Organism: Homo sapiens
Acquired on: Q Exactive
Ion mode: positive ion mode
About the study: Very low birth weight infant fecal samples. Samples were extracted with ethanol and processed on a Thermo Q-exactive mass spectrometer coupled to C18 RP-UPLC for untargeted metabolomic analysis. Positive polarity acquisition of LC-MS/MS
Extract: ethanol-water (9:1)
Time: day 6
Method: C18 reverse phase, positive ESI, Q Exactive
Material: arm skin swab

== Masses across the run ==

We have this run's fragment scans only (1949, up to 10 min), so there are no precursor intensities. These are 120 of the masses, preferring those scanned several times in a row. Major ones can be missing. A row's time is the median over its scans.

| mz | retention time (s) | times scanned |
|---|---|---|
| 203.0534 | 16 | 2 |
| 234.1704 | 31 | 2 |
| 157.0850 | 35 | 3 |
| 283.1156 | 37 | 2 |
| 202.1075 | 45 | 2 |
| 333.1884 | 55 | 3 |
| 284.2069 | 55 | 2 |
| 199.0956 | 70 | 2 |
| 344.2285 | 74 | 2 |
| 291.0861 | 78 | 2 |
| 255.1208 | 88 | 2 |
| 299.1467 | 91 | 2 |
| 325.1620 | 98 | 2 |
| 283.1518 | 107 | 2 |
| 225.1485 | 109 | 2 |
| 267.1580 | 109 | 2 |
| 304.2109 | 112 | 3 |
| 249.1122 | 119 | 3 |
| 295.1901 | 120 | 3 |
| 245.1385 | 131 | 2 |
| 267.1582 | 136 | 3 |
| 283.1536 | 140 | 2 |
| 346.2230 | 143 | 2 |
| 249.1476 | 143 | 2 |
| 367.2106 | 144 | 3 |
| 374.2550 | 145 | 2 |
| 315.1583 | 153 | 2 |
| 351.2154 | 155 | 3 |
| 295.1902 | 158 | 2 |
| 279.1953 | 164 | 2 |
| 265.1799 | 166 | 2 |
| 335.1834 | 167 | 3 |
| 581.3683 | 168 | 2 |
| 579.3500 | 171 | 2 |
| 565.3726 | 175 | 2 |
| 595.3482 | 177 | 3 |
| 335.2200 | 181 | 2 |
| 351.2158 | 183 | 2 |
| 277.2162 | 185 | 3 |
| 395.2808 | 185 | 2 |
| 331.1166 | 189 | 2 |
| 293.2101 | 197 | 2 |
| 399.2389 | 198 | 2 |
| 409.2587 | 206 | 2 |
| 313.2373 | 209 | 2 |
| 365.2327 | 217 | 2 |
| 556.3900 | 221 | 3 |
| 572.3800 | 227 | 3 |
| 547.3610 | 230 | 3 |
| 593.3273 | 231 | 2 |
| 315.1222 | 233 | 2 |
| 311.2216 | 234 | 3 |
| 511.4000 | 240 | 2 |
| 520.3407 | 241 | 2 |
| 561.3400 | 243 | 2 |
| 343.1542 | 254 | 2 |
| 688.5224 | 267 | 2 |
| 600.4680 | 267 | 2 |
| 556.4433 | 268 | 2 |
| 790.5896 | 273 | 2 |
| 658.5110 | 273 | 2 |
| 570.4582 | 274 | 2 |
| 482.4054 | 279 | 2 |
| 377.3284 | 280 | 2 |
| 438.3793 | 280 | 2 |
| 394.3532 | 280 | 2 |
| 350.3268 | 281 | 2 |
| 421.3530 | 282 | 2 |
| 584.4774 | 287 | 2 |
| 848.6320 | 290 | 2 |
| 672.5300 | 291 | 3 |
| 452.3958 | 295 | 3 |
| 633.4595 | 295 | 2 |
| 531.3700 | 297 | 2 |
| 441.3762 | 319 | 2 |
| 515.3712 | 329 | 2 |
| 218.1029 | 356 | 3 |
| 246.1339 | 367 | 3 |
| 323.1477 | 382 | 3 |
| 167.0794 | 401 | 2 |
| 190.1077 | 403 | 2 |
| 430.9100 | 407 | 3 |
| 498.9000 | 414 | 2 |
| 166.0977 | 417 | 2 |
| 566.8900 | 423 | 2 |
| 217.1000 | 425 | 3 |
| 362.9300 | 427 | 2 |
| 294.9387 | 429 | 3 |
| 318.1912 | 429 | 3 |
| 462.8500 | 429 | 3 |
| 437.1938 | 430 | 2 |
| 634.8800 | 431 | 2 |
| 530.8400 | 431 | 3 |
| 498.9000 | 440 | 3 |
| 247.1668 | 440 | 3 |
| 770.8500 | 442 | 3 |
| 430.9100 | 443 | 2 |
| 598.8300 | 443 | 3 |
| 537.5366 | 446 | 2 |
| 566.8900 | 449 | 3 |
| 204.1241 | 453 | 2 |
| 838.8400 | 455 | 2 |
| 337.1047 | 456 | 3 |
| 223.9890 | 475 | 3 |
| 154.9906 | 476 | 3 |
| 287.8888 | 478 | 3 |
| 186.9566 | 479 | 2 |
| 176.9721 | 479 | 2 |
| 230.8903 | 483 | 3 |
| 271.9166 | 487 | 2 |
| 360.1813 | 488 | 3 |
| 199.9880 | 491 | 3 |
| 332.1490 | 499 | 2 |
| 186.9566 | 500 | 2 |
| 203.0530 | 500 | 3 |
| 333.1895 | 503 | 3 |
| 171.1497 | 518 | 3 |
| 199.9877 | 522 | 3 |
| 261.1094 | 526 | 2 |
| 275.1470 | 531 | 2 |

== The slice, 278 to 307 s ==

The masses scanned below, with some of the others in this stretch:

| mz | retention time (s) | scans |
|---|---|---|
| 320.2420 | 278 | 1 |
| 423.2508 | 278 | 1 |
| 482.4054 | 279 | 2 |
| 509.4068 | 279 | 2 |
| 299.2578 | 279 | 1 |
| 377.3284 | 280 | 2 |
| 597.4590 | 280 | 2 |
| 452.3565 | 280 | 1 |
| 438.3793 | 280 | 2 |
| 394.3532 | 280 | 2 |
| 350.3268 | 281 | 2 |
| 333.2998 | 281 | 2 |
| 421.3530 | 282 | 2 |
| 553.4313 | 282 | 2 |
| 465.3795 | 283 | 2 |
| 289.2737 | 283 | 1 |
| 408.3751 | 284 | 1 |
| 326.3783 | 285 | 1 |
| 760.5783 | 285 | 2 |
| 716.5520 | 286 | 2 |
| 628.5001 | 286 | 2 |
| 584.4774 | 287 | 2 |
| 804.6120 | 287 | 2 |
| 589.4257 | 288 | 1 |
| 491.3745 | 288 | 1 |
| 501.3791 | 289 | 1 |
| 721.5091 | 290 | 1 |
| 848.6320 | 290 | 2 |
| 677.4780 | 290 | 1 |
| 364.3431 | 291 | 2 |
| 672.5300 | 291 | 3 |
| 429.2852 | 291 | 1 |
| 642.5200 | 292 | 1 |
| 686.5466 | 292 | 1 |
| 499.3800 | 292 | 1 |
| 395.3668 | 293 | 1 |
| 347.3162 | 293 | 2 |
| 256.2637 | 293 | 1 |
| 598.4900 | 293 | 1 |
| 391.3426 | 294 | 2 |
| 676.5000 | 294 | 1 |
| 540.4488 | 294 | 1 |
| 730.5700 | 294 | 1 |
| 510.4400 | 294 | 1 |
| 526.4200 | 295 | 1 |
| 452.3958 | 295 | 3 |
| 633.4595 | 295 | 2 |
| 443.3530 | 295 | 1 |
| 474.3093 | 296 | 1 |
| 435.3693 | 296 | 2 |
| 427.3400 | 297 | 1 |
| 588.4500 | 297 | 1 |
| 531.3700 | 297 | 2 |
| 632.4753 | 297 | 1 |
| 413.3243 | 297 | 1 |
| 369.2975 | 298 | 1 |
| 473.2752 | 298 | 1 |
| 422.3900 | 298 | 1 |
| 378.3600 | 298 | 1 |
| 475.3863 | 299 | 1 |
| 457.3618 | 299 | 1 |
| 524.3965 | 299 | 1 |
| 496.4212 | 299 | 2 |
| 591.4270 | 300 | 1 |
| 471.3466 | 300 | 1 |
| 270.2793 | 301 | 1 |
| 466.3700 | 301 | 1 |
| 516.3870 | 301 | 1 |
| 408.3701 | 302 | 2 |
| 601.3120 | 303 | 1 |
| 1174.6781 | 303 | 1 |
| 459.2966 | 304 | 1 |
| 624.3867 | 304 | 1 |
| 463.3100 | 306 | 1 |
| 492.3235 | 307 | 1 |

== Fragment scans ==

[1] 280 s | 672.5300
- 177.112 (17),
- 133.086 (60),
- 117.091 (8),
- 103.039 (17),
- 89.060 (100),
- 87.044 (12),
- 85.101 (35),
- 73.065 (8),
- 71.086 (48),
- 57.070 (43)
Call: [M+NH4]+ of C34H70O11; a weak lead is CCCCCCCCCCCCCCOCCOCCOCCOCCOCCOCCOCCOCCOCCOCCO or something close to it. Estimated probability 0.59. Class: Organooxygen compounds.
Annotated peaks:
- 177.112: C8H17O4+
- 133.086: C6H13O3+
- 117.091: C6H13O2+
- 103.039: C4H7O3+
- 89.060: C4H9O2+
- 87.044: C4H7O2+
- 85.101: C6H13+
- 73.065: C4H9O+
- 71.086: C5H11+
- 57.070: C4H9+

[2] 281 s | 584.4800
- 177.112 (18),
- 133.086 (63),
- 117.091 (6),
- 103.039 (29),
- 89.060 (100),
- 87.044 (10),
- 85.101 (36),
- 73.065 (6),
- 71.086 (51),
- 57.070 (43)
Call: By mass alone: 103.039 C4H7O3+, 89.060 C4H9O2+, 87.044 C4H7O2+, 85.101 C6H13+, 73.065 C4H9O+, 71.086 C5H11+, 57.070 C4H9+. Commonly read as 89.060 (polyethylene glycol unit), though other structures fit.

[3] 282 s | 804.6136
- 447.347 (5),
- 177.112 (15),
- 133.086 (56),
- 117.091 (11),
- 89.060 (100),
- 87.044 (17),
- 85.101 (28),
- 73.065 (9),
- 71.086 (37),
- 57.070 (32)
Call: By mass alone: 89.060 C4H9O2+, 87.044 C4H7O2+, 85.101 C6H13+, 73.065 C4H9O+, 71.086 C5H11+, 57.070 C4H9+. Commonly read as 89.060 (polyethylene glycol unit), though other structures fit.

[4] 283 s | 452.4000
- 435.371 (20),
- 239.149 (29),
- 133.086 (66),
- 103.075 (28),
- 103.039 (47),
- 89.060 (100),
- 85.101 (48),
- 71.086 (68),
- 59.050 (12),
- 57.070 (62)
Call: By mass alone: 103.039 C4H7O3+, 89.060 C4H9O2+, 85.101 C6H13+, 71.086 C5H11+, 59.050 C3H7O+, 57.070 C4H9+. Commonly read as 89.060 (polyethylene glycol unit), though other structures fit.

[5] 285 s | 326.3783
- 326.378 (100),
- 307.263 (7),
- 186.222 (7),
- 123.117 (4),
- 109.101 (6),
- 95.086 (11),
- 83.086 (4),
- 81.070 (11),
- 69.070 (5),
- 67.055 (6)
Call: Ion formula probably C22H48N+.

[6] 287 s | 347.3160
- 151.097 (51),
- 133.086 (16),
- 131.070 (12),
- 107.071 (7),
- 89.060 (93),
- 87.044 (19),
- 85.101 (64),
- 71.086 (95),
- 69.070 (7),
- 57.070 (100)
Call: [M+H]+ of C20H42O4; a weak lead is 2-[2-(2-tetradecoxyethoxy)ethoxy]ethanol, CCCCCCCCCCCCCCOCCOCCOCCO or something close to it. Estimated probability 0.69.
Annotated peaks:
- 151.097: C6H15O4+
- 131.070: C6H11O3+
- 107.071: C4H11O3+
- 87.044: C4H7O2+
- 85.101: C6H13+
- 71.086: C5H11+
- 69.070: C5H9+
- 57.070: C4H9+

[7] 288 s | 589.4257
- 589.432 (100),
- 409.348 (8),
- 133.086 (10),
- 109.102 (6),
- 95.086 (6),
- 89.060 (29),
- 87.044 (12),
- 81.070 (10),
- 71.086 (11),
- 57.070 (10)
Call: Ion formula probably C30H62NaO9+. This ion alone may not settle the call. Estimated probability 0.65.
Annotated peaks:
- 589.432: C30H62NaO9+ precursor
- 133.086: C6H13O3+
- 109.102: C8H13+
- 95.086: C7H11+
- 89.060: C4H9O2+
- 87.044: C4H7O2+
- 81.070: C6H9+
- 71.086: C5H11+
- 57.070: C4H9+

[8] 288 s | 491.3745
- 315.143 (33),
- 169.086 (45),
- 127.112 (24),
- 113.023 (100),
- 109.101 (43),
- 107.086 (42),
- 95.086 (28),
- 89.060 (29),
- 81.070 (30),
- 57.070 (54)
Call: C30H51O5+; most likely C30H50O5 as [M+H]+. No structure assigned. Estimated probability 0.74.
Annotated peaks:
- 169.086: C9H13O3+
- 127.112: C8H15O+
- 113.023: C5H5O3+
- 109.101: C8H13+
- 107.086: C8H11+
- 95.086: C7H11+
- 81.070: C6H9+
- 57.070: C4H9+
Ranked candidates for C30H50O5 [M+H]+:
- C=C(C)C1CCC2(C)C(CCC3C(C4(C)CCC(O)(C(C)(C)O)O4)CCC32C)C1(C)CCC(=O)O: 0.06
- C=C(C)C(O)CCC(C)(O)C1CCC2(C)C1C(O)CC1C(C)(CCC(=O)O)C(C(=C)C)CCC12C: 0.05
- other: 0.89

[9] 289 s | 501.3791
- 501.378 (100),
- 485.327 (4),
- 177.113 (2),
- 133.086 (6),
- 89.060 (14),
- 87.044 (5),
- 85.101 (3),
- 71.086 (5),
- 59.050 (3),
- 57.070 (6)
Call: Ion formula probably C26H54NaO7+. This ion alone may not settle the call. Estimated probability 0.63.
Annotated peaks:
- 501.378: C26H54NaO7+ precursor
- 87.044: C4H7O2+
- 85.101: C6H13+
- 71.086: C5H11+
- 59.050: C3H7O+
- 57.070: C4H9+

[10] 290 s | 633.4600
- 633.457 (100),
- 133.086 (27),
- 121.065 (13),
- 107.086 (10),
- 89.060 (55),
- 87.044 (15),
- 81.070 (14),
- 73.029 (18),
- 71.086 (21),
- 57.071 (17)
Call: By mass alone: 107.086 C8H11+, 89.060 C4H9O2+, 87.044 C4H7O2+, 81.070 C6H9+, 73.029 C3H5O2+, 71.086 C5H11+, 57.071 C4H9+. Commonly read as 89.060 (polyethylene glycol unit), though other structures fit.

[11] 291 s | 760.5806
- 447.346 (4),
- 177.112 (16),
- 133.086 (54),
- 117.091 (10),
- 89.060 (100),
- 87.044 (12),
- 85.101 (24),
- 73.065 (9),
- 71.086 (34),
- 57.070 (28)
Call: [M+NH4]+ of C38H78O13; a weak lead is CCCCCCCCCCCCCCOCCOCCOCCOCCOCCOCCOCCOCCOCCOCCOCCOCCO or something close to it. Estimated probability 0.53. Class: Organooxygen compounds.
Annotated peaks:
- 177.112: C8H17O4+
- 133.086: C6H13O3+
- 117.091: C6H13O2+
- 89.060: C4H9O2+
- 87.044: C4H7O2+
- 85.101: C6H13+
- 73.065: C4H9O+
- 71.086: C5H11+
- 57.070: C4H9+

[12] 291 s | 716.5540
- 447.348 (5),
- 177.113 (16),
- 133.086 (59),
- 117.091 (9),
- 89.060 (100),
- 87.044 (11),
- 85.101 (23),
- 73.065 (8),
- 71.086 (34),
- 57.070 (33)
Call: [M+NH4]+ of C36H74O12; a weak lead is CCCCCCCCCCCCCCOCCOCCOCCOCCOCCOCCOCCOCCOCCOCCOCCO or something close to it. Estimated probability 0.56.
Annotated peaks:
- 177.113: C8H17O4+
- 133.086: C6H13O3+
- 117.091: C6H13O2+
- 89.060: C4H9O2+
- 87.044: C4H7O2+
- 85.101: C6H13+
- 73.065: C4H9O+
- 71.086: C5H11+
- 57.070: C4H9+

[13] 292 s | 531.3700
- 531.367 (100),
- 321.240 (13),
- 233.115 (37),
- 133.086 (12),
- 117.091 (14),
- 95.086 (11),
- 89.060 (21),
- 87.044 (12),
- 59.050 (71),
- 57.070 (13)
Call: By mass alone: 95.086 C7H11+, 89.060 C4H9O2+, 87.044 C4H7O2+, 59.050 C3H7O+, 57.070 C4H9+. Commonly read as 89.060 (polyethylene glycol unit), though other structures fit.

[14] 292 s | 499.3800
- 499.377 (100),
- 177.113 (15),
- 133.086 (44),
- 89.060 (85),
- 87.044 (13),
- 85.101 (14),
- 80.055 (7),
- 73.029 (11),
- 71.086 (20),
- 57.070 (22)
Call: By mass alone: 89.060 C4H9O2+, 87.044 C4H7O2+, 85.101 C6H13+, 73.029 C3H5O2+, 71.086 C5H11+, 57.070 C4H9+. Commonly read as 89.060 (polyethylene glycol unit), though other structures fit.

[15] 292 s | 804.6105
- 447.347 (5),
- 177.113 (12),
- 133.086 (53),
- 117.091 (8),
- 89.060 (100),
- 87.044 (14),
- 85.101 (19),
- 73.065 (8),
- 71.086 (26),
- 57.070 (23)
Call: [M+NH4]+ of C40H82O14; a weak lead is CCCCCCCCCCCCCCOCCOCCOCCOCCOCCOCCOCCOCCOCCOCCOCCOCCOCCO or something close to it. Estimated probability 0.52.
Annotated peaks:
- 177.113: C8H17O4+
- 133.086: C6H13O3+
- 117.091: C6H13O2+
- 89.060: C4H9O2+
- 87.044: C4H7O2+
- 85.101: C6H13+
- 73.065: C4H9O+
- 71.086: C5H11+
- 57.070: C4H9+
Ranked candidates for C40H82O14 [M+NH4]+:
- CCCCCCCCCCCCCCOCCOCCOCCOCCOCCOCCOCCOCCOCCOCCOCCOCCOCCO: 0.37
- other: 0.63

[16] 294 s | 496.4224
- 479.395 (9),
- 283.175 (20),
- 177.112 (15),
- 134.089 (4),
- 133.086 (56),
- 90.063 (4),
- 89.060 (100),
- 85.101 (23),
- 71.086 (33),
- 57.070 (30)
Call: [M+NH4]+ of C26H54O7; a weak lead is 3,6,9,12,15,18-Hexaoxadotriacontan-1-ol, CCCCCCCCCCCCCCOCCOCCOCCOCCOCCOCCO or something close to it. Estimated probability 0.58. Class: Organooxygen compounds.
Annotated peaks:
- 479.395: C26H55O7+
- 283.175: C12H27O7+
- 85.101: C6H13+
- 71.086: C5H11+
- 57.070: C4H9+

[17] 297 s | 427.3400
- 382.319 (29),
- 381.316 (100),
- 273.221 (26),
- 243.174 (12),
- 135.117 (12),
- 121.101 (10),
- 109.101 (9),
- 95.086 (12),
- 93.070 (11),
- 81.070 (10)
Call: Ion formula probably C25H47O5+. A better scan would help confirm this.

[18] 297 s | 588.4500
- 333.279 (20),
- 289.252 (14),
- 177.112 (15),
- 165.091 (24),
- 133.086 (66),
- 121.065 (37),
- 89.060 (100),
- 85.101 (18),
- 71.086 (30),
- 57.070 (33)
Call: [M+NH4]+ of C32H58O8; a weak lead is CCCCCCCCCCCCc1ccc(OCCOCCOCCOCCOCCOCCOCCO)cc1 or something close to it. Estimated probability 0.52.
Annotated peaks:
- 289.252: C20H33O+
- 165.091: C10H13O2+
- 121.065: C8H9O+
- 85.101: C6H13+
- 71.086: C5H11+
- 57.070: C4H9+
Ranked candidates for C32H58O8 [M+NH4]+:
- CCCCCCCCCCCCc1ccc(OCCOCCOCCOCCOCCOCCOCCO)cc1: 0.09
- CCCCCCCCCCC(C)c1ccc(OCCOCCOCCOCCOCCOCCOCCO)cc1 (in silico): 0.03
- other: 0.88

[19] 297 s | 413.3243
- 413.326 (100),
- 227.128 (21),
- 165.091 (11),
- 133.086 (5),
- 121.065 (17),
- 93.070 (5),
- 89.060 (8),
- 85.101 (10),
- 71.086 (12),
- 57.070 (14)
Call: Ion formula probably C24H45O5+. A better scan would help confirm this. Estimated probability 0.68.
Annotated peaks:
- 413.326: C24H45O5+ precursor
- 227.128: C12H19O4+
- 165.091: C10H13O2+
- 121.065: C8H9O+
- 93.070: C7H9+
- 85.101: C6H13+
- 71.086: C5H11+
- 57.070: C4H9+

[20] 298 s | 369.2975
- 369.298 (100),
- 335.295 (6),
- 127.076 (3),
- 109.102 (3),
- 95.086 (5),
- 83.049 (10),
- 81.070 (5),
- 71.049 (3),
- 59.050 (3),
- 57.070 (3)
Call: Appears at about the same time as scan 6, and together they fit one molecule, C20H42O4, as [M+H]+ there and [M+Na]+ here. So this ion is probably C20H42NaO4+.
Annotated peaks:
- 369.298: C20H42NaO4+ precursor
- 127.076: C7H11O2+
- 109.102: C8H13+
- 95.086: C7H11+
- 83.049: C5H7O+
- 81.070: C6H9+
- 71.049: C4H7O+
- 59.050: C3H7O+
- 57.070: C4H9+

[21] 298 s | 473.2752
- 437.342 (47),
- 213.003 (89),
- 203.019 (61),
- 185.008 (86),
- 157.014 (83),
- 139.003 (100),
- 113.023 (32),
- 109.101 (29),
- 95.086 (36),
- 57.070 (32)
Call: C24H41O9+; most likely C24H40O9 as [M+H]+. No structure assigned. Estimated probability 0.80.
Annotated peaks:
- 213.003: C8H5O7+
- 203.019: C7H7O7+
- 185.008: C7H5O6+
- 157.014: C6H5O5+
- 113.023: C5H5O3+
- 109.101: C8H13+
- 95.086: C7H11+
- 57.070: C4H9+

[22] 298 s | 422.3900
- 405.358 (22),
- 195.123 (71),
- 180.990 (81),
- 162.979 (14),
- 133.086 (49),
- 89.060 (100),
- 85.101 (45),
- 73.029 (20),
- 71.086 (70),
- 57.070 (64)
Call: By mass alone: 89.060 C4H9O2+, 85.101 C6H13+, 73.029 C3H5O2+, 71.086 C5H11+, 57.070 C4H9+. Commonly read as 89.060 (polyethylene glycol unit), though other structures fit.

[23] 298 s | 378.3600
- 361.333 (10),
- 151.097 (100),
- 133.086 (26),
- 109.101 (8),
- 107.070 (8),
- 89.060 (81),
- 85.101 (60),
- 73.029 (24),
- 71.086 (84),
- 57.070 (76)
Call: [M+NH4]+ of C21H44O4; a weak lead is 2-[2-(2-pentadecoxyethoxy)ethoxy]ethanol, CCCCCCCCCCCCCCCOCCOCCOCCO or something close to it. Estimated probability 0.68.
Annotated peaks:
- 361.333: C21H45O4+
- 151.097: C6H15O4+
- 109.101: C8H13+
- 107.070: C4H11O3+
- 85.101: C6H13+
- 73.029: C3H5O2+
- 71.086: C5H11+
- 57.070: C4H9+

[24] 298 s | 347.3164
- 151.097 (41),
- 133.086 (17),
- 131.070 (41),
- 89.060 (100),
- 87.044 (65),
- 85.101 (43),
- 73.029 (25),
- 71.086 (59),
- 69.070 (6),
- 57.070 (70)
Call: [M+H]+ of C20H42O4; a weak lead is 2-[2-(2-tetradecoxyethoxy)ethoxy]ethanol, CCCCCCCCCCCCCCOCCOCCOCCO or something close to it. Estimated probability 0.67.
Annotated peaks:
- 151.097: C6H15O4+
- 131.070: C6H11O3+
- 87.044: C4H7O2+
- 85.101: C6H13+
- 73.029: C3H5O2+
- 71.086: C5H11+
- 69.070: C5H9+
- 57.070: C4H9+

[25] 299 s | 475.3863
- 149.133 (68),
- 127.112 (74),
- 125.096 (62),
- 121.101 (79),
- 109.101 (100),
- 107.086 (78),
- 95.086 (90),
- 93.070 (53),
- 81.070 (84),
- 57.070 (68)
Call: By mass alone: 149.133 C11H17+, 127.112 C8H15O+, 121.101 C9H13+, 109.101 C8H13+, 107.086 C8H11+, 95.086 C7H11+, 93.070 C7H9+, 81.070 C6H9+, 57.070 C4H9+.

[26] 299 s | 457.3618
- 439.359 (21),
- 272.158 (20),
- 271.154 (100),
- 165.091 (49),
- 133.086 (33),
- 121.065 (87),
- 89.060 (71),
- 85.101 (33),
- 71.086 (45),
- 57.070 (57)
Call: By mass alone: 89.060 C4H9O2+, 85.101 C6H13+, 71.086 C5H11+, 57.070 C4H9+. Commonly read as 89.060 (polyethylene glycol unit), though other structures fit. Tentative formulas, best first: C25H49N2O5+, score 0.17.

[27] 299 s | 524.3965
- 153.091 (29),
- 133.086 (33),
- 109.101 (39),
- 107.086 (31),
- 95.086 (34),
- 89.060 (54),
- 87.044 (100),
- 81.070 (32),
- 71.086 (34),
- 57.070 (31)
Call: C30H54NO6+; most likely C30H50O6 as [M+NH4]+. No structure assigned. This ion alone may not settle the call. Estimated probability 0.72.
Annotated peaks:
- 153.091: C9H13O2+
- 109.101: C8H13+
- 107.086: C8H11+
- 95.086: C7H11+
- 87.044: C4H7O2+
- 81.070: C6H9+
- 71.086: C5H11+
- 57.070: C4H9+

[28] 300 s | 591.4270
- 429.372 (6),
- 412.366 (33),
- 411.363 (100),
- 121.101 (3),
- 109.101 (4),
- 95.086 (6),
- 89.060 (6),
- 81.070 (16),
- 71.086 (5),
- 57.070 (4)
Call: C35H59O7+; most likely C35H58O7 as [M+H]+. No structure assigned. Estimated probability 0.86.
Annotated peaks:
- 429.372: C29H49O2+
- 411.363: C29H47O+
- 95.086: C7H11+
- 81.070: C6H9+
- 71.086: C5H11+
- 57.070: C4H9+
Ranked candidates for C35H58O7 [M+H]+:
- CCC(CCC(C)C1CCC2C3C(=O)C=C4CC(OC5OC(CO)C(O)C(O)C5O)CCC4(C)C3CCC12C)C(C)C: 0.49
- other: 0.51

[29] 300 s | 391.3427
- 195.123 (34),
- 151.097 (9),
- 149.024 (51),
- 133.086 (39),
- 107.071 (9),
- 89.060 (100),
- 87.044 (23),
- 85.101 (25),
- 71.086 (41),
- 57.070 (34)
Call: [M+H]+ of C22H46O5; a weak lead is 2-[2-[2-(2-tetradecoxyethoxy)ethoxy]ethoxy]ethanol, CCCCCCCCCCCCCCOCCOCCOCCOCCO or something close to it. Estimated probability 0.62.
Annotated peaks:
- 195.123: C8H19O5+
- 151.097: C6H15O4+
- 107.071: C4H11O3+
- 87.044: C4H7O2+
- 85.101: C6H13+
- 71.086: C5H11+
- 57.070: C4H9+

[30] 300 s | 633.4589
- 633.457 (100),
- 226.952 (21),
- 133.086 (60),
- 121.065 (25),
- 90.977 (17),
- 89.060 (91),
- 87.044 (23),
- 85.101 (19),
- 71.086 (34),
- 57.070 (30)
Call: Ion formula probably C32H66NaO10+. This ion alone may not settle the call. Estimated probability 0.62.
Annotated peaks:
- 633.457: C32H66NaO10+ precursor
- 133.086: C6H13O3+
- 121.065: C8H9O+
- 89.060: C4H9O2+
- 87.044: C4H7O2+
- 85.101: C6H13+
- 71.086: C5H11+
- 57.070: C4H9+

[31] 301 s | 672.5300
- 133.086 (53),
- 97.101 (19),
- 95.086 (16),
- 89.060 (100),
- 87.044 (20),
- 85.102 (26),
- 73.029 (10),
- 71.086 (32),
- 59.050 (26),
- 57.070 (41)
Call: [M+NH4]+ of C34H70O11; a weak lead is CCCCCCCCCCCCCCOCCOCCOCCOCCOCCOCCOCCOCCOCCOCCO or something close to it. Estimated probability 0.56. Class: Organooxygen compounds.
Annotated peaks:
- 133.086: C6H13O3+
- 97.101: C7H13+
- 95.086: C7H11+
- 89.060: C4H9O2+
- 87.044: C4H7O2+
- 85.102: C6H13+
- 73.029: C3H5O2+
- 71.086: C5H11+
- 59.050: C3H7O+
- 57.070: C4H9+

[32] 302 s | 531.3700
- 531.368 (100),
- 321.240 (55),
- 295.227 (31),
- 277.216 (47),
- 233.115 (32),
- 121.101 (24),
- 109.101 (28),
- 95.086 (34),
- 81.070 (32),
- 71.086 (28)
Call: By mass alone: 121.101 C9H13+, 109.101 C8H13+, 95.086 C7H11+, 81.070 C6H9+, 71.086 C5H11+.

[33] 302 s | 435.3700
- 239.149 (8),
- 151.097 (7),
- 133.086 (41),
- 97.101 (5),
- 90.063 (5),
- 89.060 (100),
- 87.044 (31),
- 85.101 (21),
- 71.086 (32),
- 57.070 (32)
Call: [M+H]+ of C24H50O6; a weak lead is CCCCCCCCCCCCCCOCCOCCOCCOCCOCCO or something close to it. Estimated probability 0.53.
Annotated peaks:
- 239.149: C10H23O6+
- 151.097: C6H15O4+
- 97.101: C7H13+
- 87.044: C4H7O2+
- 85.101: C6H13+
- 71.086: C5H11+
- 57.070: C4H9+

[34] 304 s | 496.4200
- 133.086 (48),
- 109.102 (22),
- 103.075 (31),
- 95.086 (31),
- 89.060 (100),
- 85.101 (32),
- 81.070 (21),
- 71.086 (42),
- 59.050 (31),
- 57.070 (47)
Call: [M+NH4]+ of C26H54O7; a weak lead is 3,6,9,12,15,18-Hexaoxadotriacontan-1-ol, CCCCCCCCCCCCCCOCCOCCOCCOCCOCCOCCO or something close to it. Estimated probability 0.62. Class: Organooxygen compounds.
Annotated peaks:
- 109.102: C8H13+
- 103.075: C5H11O2+
- 95.086: C7H11+
- 85.101: C6H13+
- 81.070: C6H9+
- 71.086: C5H11+
- 59.050: C3H7O+
- 57.070: C4H9+

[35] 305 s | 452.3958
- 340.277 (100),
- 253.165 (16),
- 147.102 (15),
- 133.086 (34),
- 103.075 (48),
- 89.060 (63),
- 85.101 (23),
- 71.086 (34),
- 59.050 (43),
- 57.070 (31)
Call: Comes out with scan 33, and the two masses fit one molecule, C24H50O6, as [M+H]+ there and [M+NH4]+ here. That would make the ion C24H54NO6+.
Annotated peaks:
- 253.165: C11H25O6+
- 147.102: C7H15O3+
- 103.075: C5H11O2+
- 85.101: C6H13+
- 71.086: C5H11+
- 59.050: C3H7O+
- 57.070: C4H9+
Ranked candidates for C24H50O6 [M+NH4]+:
- CCCCCCCCCCCCCOCCOCCOCCOCCOCCOC: 0.26
- CCCCCCCCCCCCCCOCCOCCOCCOCCOCCO: 0.05
- other: 0.69

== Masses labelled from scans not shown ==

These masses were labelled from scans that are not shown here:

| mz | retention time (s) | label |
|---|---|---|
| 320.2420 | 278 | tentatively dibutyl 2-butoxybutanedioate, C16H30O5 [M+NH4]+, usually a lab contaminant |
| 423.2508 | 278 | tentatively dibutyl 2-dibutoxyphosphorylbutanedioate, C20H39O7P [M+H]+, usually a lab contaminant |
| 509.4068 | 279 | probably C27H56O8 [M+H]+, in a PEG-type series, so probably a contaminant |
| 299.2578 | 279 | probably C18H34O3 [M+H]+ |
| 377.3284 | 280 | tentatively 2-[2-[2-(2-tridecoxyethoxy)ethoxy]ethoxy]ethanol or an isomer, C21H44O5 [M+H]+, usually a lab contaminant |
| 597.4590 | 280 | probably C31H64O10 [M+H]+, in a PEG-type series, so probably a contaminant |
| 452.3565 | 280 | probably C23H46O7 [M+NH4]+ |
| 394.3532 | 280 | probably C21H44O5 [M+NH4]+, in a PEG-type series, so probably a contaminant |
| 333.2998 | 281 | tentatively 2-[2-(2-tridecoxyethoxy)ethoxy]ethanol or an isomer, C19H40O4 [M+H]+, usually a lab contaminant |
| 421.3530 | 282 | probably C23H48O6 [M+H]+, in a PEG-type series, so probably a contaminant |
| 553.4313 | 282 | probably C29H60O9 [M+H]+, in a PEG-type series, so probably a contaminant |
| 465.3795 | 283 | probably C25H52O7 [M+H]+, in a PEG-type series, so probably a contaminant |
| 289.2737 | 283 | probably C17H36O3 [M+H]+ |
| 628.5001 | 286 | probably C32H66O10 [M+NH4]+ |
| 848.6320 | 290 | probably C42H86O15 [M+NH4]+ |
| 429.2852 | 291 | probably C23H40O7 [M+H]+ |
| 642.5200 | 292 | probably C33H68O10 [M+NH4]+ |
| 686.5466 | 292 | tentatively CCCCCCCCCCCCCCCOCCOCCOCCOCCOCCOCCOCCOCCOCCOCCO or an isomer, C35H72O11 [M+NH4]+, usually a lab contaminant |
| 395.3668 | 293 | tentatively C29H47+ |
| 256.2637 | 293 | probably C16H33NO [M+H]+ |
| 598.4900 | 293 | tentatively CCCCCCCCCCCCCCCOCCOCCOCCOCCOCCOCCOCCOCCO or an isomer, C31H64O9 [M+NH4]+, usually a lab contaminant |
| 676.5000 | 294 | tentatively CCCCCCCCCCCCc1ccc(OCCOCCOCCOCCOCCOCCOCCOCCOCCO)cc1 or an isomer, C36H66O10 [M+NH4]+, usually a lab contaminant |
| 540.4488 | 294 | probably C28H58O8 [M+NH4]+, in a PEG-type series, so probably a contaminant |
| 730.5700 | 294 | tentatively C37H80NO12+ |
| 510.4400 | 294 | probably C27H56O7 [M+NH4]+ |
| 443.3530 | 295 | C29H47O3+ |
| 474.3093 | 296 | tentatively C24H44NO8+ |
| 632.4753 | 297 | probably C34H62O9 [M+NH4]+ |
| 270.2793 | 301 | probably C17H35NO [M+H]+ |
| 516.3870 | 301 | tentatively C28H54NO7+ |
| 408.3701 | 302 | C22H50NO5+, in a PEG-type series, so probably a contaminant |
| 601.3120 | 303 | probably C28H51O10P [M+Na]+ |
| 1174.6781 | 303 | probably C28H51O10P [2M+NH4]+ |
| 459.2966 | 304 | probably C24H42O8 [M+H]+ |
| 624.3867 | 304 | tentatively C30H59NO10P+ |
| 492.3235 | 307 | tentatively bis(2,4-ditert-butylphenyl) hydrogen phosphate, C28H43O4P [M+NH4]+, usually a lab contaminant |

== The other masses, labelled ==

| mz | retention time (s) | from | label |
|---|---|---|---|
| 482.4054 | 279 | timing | probably [M+NH4]+ of the molecule that gives 465.3795 (C25H52O7), in a PEG-type series, so probably a contaminant |
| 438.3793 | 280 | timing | probably [M+NH4]+ of the molecule that gives 421.3530 (C23H48O6), in a PEG-type series, so probably a contaminant |
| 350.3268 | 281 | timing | probably [M+NH4]+ of the molecule that gives 333.2998 (tentatively 2-[2-(2-tridecoxyethoxy)ethoxy]ethanol or an isomer), usually a lab contaminant |
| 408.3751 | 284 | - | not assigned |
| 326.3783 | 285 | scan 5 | tentatively C22H48N+ |
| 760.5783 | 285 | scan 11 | tentatively CCCCCCCCCCCCCCOCCOCCOCCOCCOCCOCCOCCOCCOCCOCCOCCOCCO or an isomer, C38H78O13 [M+NH4]+, usually a lab contaminant |
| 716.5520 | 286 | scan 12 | tentatively CCCCCCCCCCCCCCOCCOCCOCCOCCOCCOCCOCCOCCOCCOCCOCCO or an isomer, C36H74O12 [M+NH4]+, usually a lab contaminant |
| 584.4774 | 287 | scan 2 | not assigned |
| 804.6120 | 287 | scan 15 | tentatively CCCCCCCCCCCCCCOCCOCCOCCOCCOCCOCCOCCOCCOCCOCCOCCOCCOCCO or an isomer, C40H82O14 [M+NH4]+, usually a lab contaminant |
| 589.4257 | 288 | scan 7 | tentatively C30H62NaO9+ |
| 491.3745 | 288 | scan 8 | probably C30H50O5 [M+H]+ |
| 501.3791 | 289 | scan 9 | tentatively C26H54NaO7+ |
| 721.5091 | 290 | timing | probably [M+Na]+ of the molecule that gives 716.5520 (C36H74O12), usually a lab contaminant |
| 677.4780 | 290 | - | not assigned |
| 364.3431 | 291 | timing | probably [M+NH4]+ of the molecule that gives 347.3162 (tentatively 2-[2-(2-tetradecoxyethoxy)ethoxy]ethanol or an isomer), usually a lab contaminant |
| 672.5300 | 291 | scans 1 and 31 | tentatively CCCCCCCCCCCCCCOCCOCCOCCOCCOCCOCCOCCOCCOCCOCCO or an isomer, C34H70O11 [M+NH4]+, usually a lab contaminant |
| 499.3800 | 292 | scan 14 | not assigned |
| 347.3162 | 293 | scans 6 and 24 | tentatively 2-[2-(2-tetradecoxyethoxy)ethoxy]ethanol or an isomer, C20H42O4 [M+H]+, usually a lab contaminant |
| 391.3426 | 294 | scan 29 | tentatively 2-[2-[2-(2-tetradecoxyethoxy)ethoxy]ethoxy]ethanol or an isomer, C22H46O5 [M+H]+, usually a lab contaminant |
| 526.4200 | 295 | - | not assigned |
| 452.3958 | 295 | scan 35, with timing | probably [M+NH4]+ of the molecule that gives 435.3693 (tentatively CCCCCCCCCCCCCCOCCOCCOCCOCCOCCO or an isomer), usually a lab contaminant |
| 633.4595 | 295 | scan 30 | tentatively C32H66NaO10+ |
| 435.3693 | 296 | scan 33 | tentatively CCCCCCCCCCCCCCOCCOCCOCCOCCOCCO or an isomer, C24H50O6 [M+H]+, usually a lab contaminant |
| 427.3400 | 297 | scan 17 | tentatively C25H47O5+ |
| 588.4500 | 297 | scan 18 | tentatively CCCCCCCCCCCCc1ccc(OCCOCCOCCOCCOCCOCCOCCO)cc1 or an isomer, C32H58O8 [M+NH4]+, usually a lab contaminant |
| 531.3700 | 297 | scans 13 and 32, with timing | probably [M+K]+ of the molecule that gives 510.4400 (C27H56O7) |
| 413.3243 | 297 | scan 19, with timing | tentatively C24H45O5+, though it may just be [M+Na]+ of the molecule that gives 391.3426 (C22H46O5), usually a lab contaminant |
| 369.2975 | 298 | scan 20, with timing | probably [M+Na]+ of the molecule that gives 347.3162 (tentatively 2-[2-(2-tetradecoxyethoxy)ethoxy]ethanol or an isomer), usually a lab contaminant |
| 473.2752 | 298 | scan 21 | probably C24H40O9 [M+H]+ |
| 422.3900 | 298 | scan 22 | not assigned |
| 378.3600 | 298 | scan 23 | tentatively 2-[2-(2-pentadecoxyethoxy)ethoxy]ethanol or an isomer, C21H44O4 [M+NH4]+, usually a lab contaminant |
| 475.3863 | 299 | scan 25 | not assigned |
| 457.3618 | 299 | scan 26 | not assigned |
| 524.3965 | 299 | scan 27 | probably C30H50O6 [M+NH4]+ |
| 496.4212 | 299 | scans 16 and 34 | tentatively 3,6,9,12,15,18-Hexaoxadotriacontan-1-ol or an isomer, C26H54O7 [M+NH4]+, usually a lab contaminant |
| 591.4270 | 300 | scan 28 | probably C35H58O7 [M+H]+ |
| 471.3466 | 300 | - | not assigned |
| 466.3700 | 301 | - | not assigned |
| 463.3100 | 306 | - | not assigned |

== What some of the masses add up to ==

- At 281 s, 2 masses probably come from one molecule, tentatively 2-[2-(2-tridecoxyethoxy)ethoxy]ethanol or an isomer (C19H40O4), usually a lab contaminant: 333.2998 [M+H]+ and 350.3268 [M+NH4]+.
- At 282 s, 2 masses probably come from one molecule, C23H48O6, in a PEG-type series, so probably a contaminant: 421.3530 [M+H]+ and 438.3793 [M+NH4]+.
- At 283 s, 2 masses probably come from one molecule, C25H52O7, in a PEG-type series, so probably a contaminant: 465.3795 [M+H]+ and 482.4054 [M+NH4]+.
- At 286 s, 2 masses probably come from one molecule, tentatively CCCCCCCCCCCCCCOCCOCCOCCOCCOCCOCCOCCOCCOCCOCCOCCO or an isomer (C36H74O12), usually a lab contaminant: 716.5520 [M+NH4]+ and 721.5091 [M+Na]+.
- At 293 s, 3 masses probably come from one molecule, tentatively 2-[2-(2-tetradecoxyethoxy)ethoxy]ethanol or an isomer (C20H42O4), usually a lab contaminant: 347.3162 [M+H]+, 369.2975 [M+Na]+ and 364.3431 [M+NH4]+.
- At 294 s, 2 masses probably come from one molecule, C27H56O7: 510.4400 [M+NH4]+ and 531.3700 [M+K]+.
- At 296 s, 2 masses probably come from one molecule, tentatively CCCCCCCCCCCCCCOCCOCCOCCOCCOCCO or an isomer (C24H50O6), usually a lab contaminant: 435.3693 [M+H]+ and 452.3958 [M+NH4]+.